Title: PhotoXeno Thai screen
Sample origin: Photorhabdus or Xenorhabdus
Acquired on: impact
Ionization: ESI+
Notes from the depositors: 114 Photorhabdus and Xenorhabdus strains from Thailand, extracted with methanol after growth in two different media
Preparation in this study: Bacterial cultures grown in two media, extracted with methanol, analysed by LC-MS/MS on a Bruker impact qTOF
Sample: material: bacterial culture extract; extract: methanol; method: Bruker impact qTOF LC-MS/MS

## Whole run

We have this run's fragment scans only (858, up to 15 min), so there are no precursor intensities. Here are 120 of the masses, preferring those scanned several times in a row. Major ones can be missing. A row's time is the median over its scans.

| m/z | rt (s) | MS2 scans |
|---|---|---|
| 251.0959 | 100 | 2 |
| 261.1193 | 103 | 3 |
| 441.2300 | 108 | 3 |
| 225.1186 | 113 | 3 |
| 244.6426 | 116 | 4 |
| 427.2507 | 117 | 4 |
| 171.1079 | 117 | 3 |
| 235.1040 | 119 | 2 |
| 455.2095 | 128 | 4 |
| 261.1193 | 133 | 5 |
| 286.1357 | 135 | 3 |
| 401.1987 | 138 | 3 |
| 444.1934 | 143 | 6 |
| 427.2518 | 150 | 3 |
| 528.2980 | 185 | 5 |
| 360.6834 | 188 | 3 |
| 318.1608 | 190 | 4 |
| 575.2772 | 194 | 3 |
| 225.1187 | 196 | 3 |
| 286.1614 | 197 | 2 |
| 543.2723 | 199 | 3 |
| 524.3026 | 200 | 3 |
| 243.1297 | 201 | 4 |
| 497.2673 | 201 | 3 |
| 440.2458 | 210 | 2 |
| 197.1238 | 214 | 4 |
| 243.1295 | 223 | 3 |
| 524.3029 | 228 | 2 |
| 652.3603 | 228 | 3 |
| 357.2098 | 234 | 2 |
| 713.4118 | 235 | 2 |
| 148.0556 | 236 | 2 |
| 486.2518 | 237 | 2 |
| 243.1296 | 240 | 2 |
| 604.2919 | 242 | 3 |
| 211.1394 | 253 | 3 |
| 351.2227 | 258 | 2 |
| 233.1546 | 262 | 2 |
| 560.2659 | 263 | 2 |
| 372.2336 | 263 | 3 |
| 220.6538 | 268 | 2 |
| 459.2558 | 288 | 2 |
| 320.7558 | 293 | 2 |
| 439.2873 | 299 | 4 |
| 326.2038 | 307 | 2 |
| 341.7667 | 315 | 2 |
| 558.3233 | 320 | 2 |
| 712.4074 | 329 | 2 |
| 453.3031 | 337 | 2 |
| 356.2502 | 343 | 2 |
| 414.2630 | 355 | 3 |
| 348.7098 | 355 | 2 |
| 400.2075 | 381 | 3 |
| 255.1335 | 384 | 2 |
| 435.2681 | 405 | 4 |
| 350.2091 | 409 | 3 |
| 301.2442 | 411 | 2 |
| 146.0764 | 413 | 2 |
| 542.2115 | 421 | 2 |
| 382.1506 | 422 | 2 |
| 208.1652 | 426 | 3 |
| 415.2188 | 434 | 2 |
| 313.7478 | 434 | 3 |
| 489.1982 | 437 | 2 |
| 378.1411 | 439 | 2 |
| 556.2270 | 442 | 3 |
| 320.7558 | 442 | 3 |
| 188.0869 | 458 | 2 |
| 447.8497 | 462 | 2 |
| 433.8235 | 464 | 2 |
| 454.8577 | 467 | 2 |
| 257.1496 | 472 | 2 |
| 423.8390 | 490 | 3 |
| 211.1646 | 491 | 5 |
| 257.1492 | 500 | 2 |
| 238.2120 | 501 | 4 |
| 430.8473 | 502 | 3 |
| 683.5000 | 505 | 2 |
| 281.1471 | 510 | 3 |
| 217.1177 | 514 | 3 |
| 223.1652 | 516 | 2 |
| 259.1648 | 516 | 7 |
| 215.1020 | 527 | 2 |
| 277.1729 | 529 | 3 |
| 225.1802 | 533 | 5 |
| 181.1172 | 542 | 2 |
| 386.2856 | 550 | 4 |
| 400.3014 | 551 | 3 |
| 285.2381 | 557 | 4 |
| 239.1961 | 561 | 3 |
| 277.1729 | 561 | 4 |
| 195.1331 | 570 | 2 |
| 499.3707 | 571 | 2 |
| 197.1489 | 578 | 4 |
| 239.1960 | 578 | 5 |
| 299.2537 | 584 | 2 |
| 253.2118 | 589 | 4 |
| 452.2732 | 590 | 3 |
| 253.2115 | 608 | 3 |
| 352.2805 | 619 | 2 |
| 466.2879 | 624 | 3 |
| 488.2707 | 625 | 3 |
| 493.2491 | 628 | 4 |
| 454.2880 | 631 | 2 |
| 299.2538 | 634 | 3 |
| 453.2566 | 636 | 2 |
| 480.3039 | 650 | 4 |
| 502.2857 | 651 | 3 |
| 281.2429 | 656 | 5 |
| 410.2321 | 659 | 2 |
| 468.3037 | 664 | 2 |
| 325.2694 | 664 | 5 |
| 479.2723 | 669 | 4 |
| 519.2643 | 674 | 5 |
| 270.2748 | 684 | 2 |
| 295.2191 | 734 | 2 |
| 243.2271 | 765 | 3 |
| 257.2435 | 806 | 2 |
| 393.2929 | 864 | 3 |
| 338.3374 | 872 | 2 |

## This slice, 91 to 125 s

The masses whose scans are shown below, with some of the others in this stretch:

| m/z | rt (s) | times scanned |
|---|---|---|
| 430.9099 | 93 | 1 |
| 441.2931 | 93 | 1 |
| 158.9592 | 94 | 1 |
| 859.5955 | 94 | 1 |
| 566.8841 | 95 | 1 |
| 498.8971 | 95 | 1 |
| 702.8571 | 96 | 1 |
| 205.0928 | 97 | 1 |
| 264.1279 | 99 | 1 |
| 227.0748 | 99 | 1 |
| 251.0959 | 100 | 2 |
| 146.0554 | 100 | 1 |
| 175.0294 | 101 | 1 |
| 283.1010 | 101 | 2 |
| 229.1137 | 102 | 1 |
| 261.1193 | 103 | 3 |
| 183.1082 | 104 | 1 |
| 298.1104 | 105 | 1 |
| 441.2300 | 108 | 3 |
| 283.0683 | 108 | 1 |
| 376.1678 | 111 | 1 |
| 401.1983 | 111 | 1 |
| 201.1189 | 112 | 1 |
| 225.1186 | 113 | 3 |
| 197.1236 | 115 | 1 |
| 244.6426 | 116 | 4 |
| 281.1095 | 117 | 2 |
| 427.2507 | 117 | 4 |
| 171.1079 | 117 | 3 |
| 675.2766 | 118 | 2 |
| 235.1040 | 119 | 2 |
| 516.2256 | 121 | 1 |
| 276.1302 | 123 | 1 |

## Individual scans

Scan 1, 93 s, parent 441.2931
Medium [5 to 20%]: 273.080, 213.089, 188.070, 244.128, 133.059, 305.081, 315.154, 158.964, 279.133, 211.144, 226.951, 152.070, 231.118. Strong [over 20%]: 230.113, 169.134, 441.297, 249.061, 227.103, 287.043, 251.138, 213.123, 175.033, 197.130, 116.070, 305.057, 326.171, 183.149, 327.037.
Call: Small ions: 116.070 C5H10NO2+. Formula: undetermined. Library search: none.

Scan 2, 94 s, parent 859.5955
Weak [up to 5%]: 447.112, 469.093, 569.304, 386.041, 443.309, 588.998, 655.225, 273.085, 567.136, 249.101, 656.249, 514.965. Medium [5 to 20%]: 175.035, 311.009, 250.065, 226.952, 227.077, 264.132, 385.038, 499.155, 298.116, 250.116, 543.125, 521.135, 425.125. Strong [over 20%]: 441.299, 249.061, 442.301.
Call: Ion formula probably C52H84NaO8+. A better scan would help confirm this. (p = 0.82).
Possible structures for C26H42O4 [2M+Na]+ (probability): Diisononyl phthalate, CC(C)CCCCCCOC(=O)c1ccccc1C(=O)OCCCCCCC(C)C, p=18% | bis(2,4-dimethylheptyl) benzene-1,2-dicarboxylate, CCCC(C)CC(C)COC(=O)c1ccccc1C(=O)OCC(C)CC(C)CCC, p=7% | Bis(3,5,5-trimethylhexyl) phthalate, CC(CCOC(=O)c1ccccc1C(=O)OCCC(C)CC(C)(C)C)CC(C)(C)C, p=6% | Dinonyl phthalate, CCCCCCCCCOC(=O)c1ccccc1C(=O)OCCCCCCCCC, p=4% | bis(2,6-dimethylheptyl) benzene-1,2-dicarboxylate, CC(C)CCCC(C)COC(=O)c1ccccc1C(=O)OCC(C)CCCC(C)C, p=3% | something else, p=62%
Assigned peaks: 175.035: C8H8NaO3+ | 227.077: C7H15O8+ | 249.061: C9H13O8+

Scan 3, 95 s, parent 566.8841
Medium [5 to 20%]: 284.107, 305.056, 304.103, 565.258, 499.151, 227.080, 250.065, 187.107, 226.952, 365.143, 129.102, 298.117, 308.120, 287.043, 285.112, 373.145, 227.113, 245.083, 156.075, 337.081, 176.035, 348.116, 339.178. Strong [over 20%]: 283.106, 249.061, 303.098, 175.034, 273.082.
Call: Likely salt cluster ion. A better scan would help confirm this. (p = 0.57)

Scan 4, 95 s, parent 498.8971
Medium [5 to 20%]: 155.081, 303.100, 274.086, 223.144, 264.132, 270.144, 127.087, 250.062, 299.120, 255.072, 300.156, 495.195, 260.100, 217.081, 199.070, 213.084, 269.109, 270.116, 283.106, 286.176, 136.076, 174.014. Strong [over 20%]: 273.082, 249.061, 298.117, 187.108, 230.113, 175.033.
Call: Likely salt cluster ion. A better scan would help confirm this. (p = 0.51)

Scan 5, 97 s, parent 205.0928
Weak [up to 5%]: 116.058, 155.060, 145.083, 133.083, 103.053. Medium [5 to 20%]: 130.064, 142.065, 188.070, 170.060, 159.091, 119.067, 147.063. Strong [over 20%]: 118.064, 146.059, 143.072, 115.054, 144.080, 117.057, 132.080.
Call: [M+H]+ of C11H12N2O2, probably Tryptophan, NC(Cc1c[nH]c2ccccc12)C(=O)O. (p = 0.72). Likely class: Indoles and derivatives.
Possible structures for C11H12N2O2 [M+H]+ (probability): Tryptophan, NC(Cc1c[nH]c2ccccc12)C(=O)O, p=72% | something else, p=28%
Assigned peaks: 115.054: C9H7+ (C2H6N2O2 lost) | 118.064: C8H8N+ (piece *c1c[nH]c2ccccc12) | 130.064: C9H8N+ indolylmethyl (quinolinium) | 132.080: C9H10N+ (piece *Cc1c[nH]c2ccccc12) | 142.065: C10H8N+ (CH5NO2 lost) | 144.080: C10H10N+ (CH3NO2 lost) | 146.059: C9H8NO+ (C2H5NO lost) | 159.091: C10H11N2+ tryptophan immonium | 170.060: C11H8NO+ (H2O + NH3 lost) | 188.070: C11H10NO2+ (NH3 lost)

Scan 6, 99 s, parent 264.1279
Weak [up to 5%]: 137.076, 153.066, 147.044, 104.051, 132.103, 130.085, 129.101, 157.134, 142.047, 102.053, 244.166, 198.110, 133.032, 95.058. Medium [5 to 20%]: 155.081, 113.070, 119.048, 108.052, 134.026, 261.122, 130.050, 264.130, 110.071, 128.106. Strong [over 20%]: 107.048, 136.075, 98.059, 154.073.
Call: Formula: undetermined. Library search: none.

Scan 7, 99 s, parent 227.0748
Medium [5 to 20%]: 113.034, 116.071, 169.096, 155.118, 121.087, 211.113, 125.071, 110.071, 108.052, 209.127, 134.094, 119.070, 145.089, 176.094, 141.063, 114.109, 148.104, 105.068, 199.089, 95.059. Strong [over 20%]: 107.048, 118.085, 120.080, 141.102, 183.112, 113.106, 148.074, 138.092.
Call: Comes out with scan 5, and the two masses fit one molecule, C11H12N2O2, as [M+H]+ there and [M+Na]+ here. Tentatively Tryptophan, NC(Cc1c[nH]c2ccccc12)C(=O)O (C11H12N2O2, [M+Na]+). Another ion of the same compound would help confirm this. (p = 0.52).
Assigned peaks: 107.048: C7H7O+ | 116.071: C5H10NO2+ | 120.080: C8H10N+ | 125.071: C6H9N2O+ | 134.094: C9H12N+ (C2NNaO2 lost)

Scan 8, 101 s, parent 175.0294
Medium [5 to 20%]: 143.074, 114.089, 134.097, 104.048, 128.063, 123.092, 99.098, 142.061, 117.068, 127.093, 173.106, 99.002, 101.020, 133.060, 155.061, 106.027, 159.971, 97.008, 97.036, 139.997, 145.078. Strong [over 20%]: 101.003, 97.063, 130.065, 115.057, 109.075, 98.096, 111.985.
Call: Formula: undetermined. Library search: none.

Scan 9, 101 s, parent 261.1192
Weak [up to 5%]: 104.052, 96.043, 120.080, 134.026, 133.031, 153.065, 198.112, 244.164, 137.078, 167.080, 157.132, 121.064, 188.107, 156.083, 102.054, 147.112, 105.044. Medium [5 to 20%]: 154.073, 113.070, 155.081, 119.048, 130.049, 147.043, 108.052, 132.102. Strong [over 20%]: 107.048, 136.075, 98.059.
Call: [M+H]+ of C14H16N2O3; probably cyclo(tyrosyl-prolyl), O=C1NC(Cc2ccc(O)cc2)C(=O)N2CCCC12 or a near isomer. (p = 0.85). Likely class: Carboxylic acids and derivatives.
Assigned peaks: 96.043: C5H6NO+ | 98.059: C5H8NO+ | 107.048: C7H7O+ | 113.070: C5H9N2O+ | 119.048: C8H7O+ | 130.049: C5H8NO3+ | 136.075: C8H10NO+ | 147.043: C9H7O2+ | 155.081: C7H11N2O2+

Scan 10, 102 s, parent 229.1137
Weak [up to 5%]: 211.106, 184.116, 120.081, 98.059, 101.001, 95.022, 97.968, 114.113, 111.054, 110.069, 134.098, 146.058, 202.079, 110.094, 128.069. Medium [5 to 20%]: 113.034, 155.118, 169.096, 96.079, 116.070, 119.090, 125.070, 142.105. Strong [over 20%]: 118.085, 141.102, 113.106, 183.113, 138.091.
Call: Small ions: 118.085 C5H12NO2+, 116.070 C5H10NO2+, 113.106 C6H13N2+. Formula: undetermined. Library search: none.

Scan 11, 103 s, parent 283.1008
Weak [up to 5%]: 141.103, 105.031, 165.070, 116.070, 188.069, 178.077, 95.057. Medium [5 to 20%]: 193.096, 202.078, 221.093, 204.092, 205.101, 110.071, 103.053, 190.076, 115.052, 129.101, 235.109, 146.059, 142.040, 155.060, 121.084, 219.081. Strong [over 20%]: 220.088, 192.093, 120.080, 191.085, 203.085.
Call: Comes out with scan 9, and together they fit one molecule, C14H16N2O3, as [M+H]+ there and [M+Na]+ here. The ion is then C14H16N2NaO3+.

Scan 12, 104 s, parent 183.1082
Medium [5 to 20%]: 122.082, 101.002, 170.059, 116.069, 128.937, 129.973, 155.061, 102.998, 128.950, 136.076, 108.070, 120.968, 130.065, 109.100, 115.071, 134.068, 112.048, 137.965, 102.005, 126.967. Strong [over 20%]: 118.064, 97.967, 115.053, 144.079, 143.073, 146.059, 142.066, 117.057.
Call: Small ions: 116.069 C5H10NO2+. Formula: undetermined. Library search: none.

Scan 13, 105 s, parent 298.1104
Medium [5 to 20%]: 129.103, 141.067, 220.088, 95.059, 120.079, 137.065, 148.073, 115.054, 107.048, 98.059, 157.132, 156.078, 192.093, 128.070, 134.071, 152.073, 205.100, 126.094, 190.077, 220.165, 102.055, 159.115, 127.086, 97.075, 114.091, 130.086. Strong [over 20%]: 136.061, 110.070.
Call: Neutral losses: C6H10O5 to 136.061. Small ions: 102.055 C4H8NO2+. Formula: undetermined. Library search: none.

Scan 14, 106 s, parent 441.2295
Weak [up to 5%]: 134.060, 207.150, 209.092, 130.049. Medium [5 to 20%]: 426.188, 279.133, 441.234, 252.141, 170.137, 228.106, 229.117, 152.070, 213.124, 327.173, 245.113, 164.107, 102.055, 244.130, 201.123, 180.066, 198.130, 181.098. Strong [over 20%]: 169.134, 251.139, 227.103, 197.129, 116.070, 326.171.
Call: Likely formula C20H32N4O7 ([M+H]+, ion C20H33N4O7+). (p = 0.85).
Assigned peaks: 102.055: C4H8NO2+ | 116.070: C5H10NO2+ | 130.049: C5H8NO3+ | 134.060: C8H8NO+ | 152.070: C8H10NO2+ | 164.107: C10H14NO+ | 169.134: C9H17N2O+ | 180.066: C9H10NO3+ | 181.098: C9H13N2O2+ | 197.129: C10H17N2O2+ | 201.123: C9H17N2O3+ | 207.150: C12H19N2O+ | 209.092: C10H13N2O3+ | 227.103: C10H15N2O4+ | 229.117: C10H17N2O4+ | 326.171: C15H24N3O5+ | 441.234: C20H33N4O7+ precursor

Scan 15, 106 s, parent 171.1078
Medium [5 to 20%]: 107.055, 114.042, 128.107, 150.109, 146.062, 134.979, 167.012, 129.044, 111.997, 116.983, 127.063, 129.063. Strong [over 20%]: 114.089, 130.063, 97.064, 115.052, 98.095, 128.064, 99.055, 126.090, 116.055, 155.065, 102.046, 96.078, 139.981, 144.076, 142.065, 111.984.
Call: Small ions: 98.095 C6H12N+. Formula: undetermined. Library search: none.

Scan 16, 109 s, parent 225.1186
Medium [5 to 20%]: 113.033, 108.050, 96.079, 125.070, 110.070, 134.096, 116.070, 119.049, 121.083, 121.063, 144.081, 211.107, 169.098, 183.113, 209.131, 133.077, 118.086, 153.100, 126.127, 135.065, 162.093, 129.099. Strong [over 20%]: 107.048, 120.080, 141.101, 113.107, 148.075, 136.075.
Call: Neutral losses: C5H7NO3 to 96.079. Small ions: 126.127 C8H16N+, 118.086 C5H12NO2+, 116.070 C5H10NO2+, 113.107 C6H13N2+. Formula: undetermined. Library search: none.

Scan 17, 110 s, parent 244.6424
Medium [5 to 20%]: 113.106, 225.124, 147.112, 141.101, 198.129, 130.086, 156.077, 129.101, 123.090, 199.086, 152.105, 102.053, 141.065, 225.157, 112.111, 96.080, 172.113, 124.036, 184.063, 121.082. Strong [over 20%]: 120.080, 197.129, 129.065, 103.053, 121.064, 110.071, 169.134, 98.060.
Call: Formula: undetermined. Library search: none.

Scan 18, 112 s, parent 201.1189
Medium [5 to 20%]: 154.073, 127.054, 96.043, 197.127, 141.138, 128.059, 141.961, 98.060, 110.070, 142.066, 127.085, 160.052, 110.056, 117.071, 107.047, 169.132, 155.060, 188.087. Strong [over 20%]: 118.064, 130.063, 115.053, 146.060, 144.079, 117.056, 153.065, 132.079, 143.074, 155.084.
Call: Neutral losses: C3H9NO2 to 110.056. Formula: undetermined. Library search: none.

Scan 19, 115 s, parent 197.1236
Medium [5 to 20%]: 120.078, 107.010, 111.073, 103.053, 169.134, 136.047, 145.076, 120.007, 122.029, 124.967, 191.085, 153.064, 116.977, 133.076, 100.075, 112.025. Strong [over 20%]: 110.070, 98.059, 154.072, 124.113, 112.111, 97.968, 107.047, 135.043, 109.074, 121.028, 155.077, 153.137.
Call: Small ions: 124.113 C8H14N+, 112.111 C7H14N+. Formula: undetermined. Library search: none.

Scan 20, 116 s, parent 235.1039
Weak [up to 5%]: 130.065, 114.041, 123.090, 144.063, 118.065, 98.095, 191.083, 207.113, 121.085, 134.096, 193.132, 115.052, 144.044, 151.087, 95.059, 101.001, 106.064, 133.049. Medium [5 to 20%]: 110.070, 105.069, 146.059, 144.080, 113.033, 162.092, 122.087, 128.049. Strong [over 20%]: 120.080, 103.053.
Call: Candidate ion formulas, none certain: C12H15N2O3+, score 0.19. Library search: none.

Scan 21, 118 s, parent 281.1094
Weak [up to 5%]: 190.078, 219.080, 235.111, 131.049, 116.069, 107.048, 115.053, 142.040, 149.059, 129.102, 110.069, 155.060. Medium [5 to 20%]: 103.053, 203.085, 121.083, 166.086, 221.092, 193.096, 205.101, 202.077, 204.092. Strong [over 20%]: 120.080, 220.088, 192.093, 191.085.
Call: Ion formula probably C13H17N2O5+. A better scan would help confirm this. Some main peaks are unassigned, so the spectrum may be mixed.

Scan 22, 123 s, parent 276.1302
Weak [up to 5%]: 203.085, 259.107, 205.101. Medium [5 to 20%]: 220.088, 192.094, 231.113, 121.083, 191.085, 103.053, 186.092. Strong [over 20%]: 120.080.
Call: Candidate ion formulas, none certain: C14H18N3O3+, score 0.24. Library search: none.

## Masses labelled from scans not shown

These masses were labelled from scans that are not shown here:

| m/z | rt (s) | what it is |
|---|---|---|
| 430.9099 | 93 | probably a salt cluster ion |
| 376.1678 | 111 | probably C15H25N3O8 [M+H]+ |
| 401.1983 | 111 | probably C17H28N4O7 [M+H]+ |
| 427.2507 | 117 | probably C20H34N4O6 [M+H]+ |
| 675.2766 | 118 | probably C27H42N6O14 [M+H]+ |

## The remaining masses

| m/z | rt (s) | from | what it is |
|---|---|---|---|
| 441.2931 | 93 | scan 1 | no label |
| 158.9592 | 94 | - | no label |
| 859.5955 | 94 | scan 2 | tentatively C52H84NaO8+ |
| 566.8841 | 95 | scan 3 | probably a salt cluster ion |
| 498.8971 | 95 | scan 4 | probably a salt cluster ion |
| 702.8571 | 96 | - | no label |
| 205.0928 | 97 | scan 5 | likely Tryptophan, C11H12N2O2 [M+H]+ |
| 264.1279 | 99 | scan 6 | no label |
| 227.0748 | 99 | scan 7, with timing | probably [M+Na]+ of the molecule that gives 205.0928 (likely Tryptophan) |
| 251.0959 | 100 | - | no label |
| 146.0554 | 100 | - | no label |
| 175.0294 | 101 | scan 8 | no label |
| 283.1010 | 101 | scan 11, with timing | probably [M+Na]+ of the molecule that gives 261.1193 (likely cyclo(tyrosyl-prolyl) or an isomer) |
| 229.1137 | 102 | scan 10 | no label |
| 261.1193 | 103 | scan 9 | likely cyclo(tyrosyl-prolyl) or an isomer, C14H16N2O3 [M+H]+ |
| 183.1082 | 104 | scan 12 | no label |
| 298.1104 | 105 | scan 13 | no label |
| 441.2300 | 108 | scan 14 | probably C20H32N4O7 [M+H]+ |
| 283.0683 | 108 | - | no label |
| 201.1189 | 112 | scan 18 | no label |
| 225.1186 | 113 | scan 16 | no label |
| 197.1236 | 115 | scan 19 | no label |
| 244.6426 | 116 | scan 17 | no label |
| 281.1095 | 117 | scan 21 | tentatively C13H17N2O5+ (the spectrum may be mixed) |
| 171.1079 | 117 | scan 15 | no label |
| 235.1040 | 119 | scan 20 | no label |
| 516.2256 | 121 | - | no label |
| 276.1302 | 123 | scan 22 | no label |

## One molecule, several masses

- At 97 s, 2 masses probably come from one molecule, likely Tryptophan (C11H12N2O2): 205.0928 [M+H]+ and 227.0748 [M+Na]+.
- At 103 s, 2 masses probably come from one molecule, likely cyclo(tyrosyl-prolyl) or an isomer (C14H16N2O3): 261.1193 [M+H]+ and 283.1010 [M+Na]+.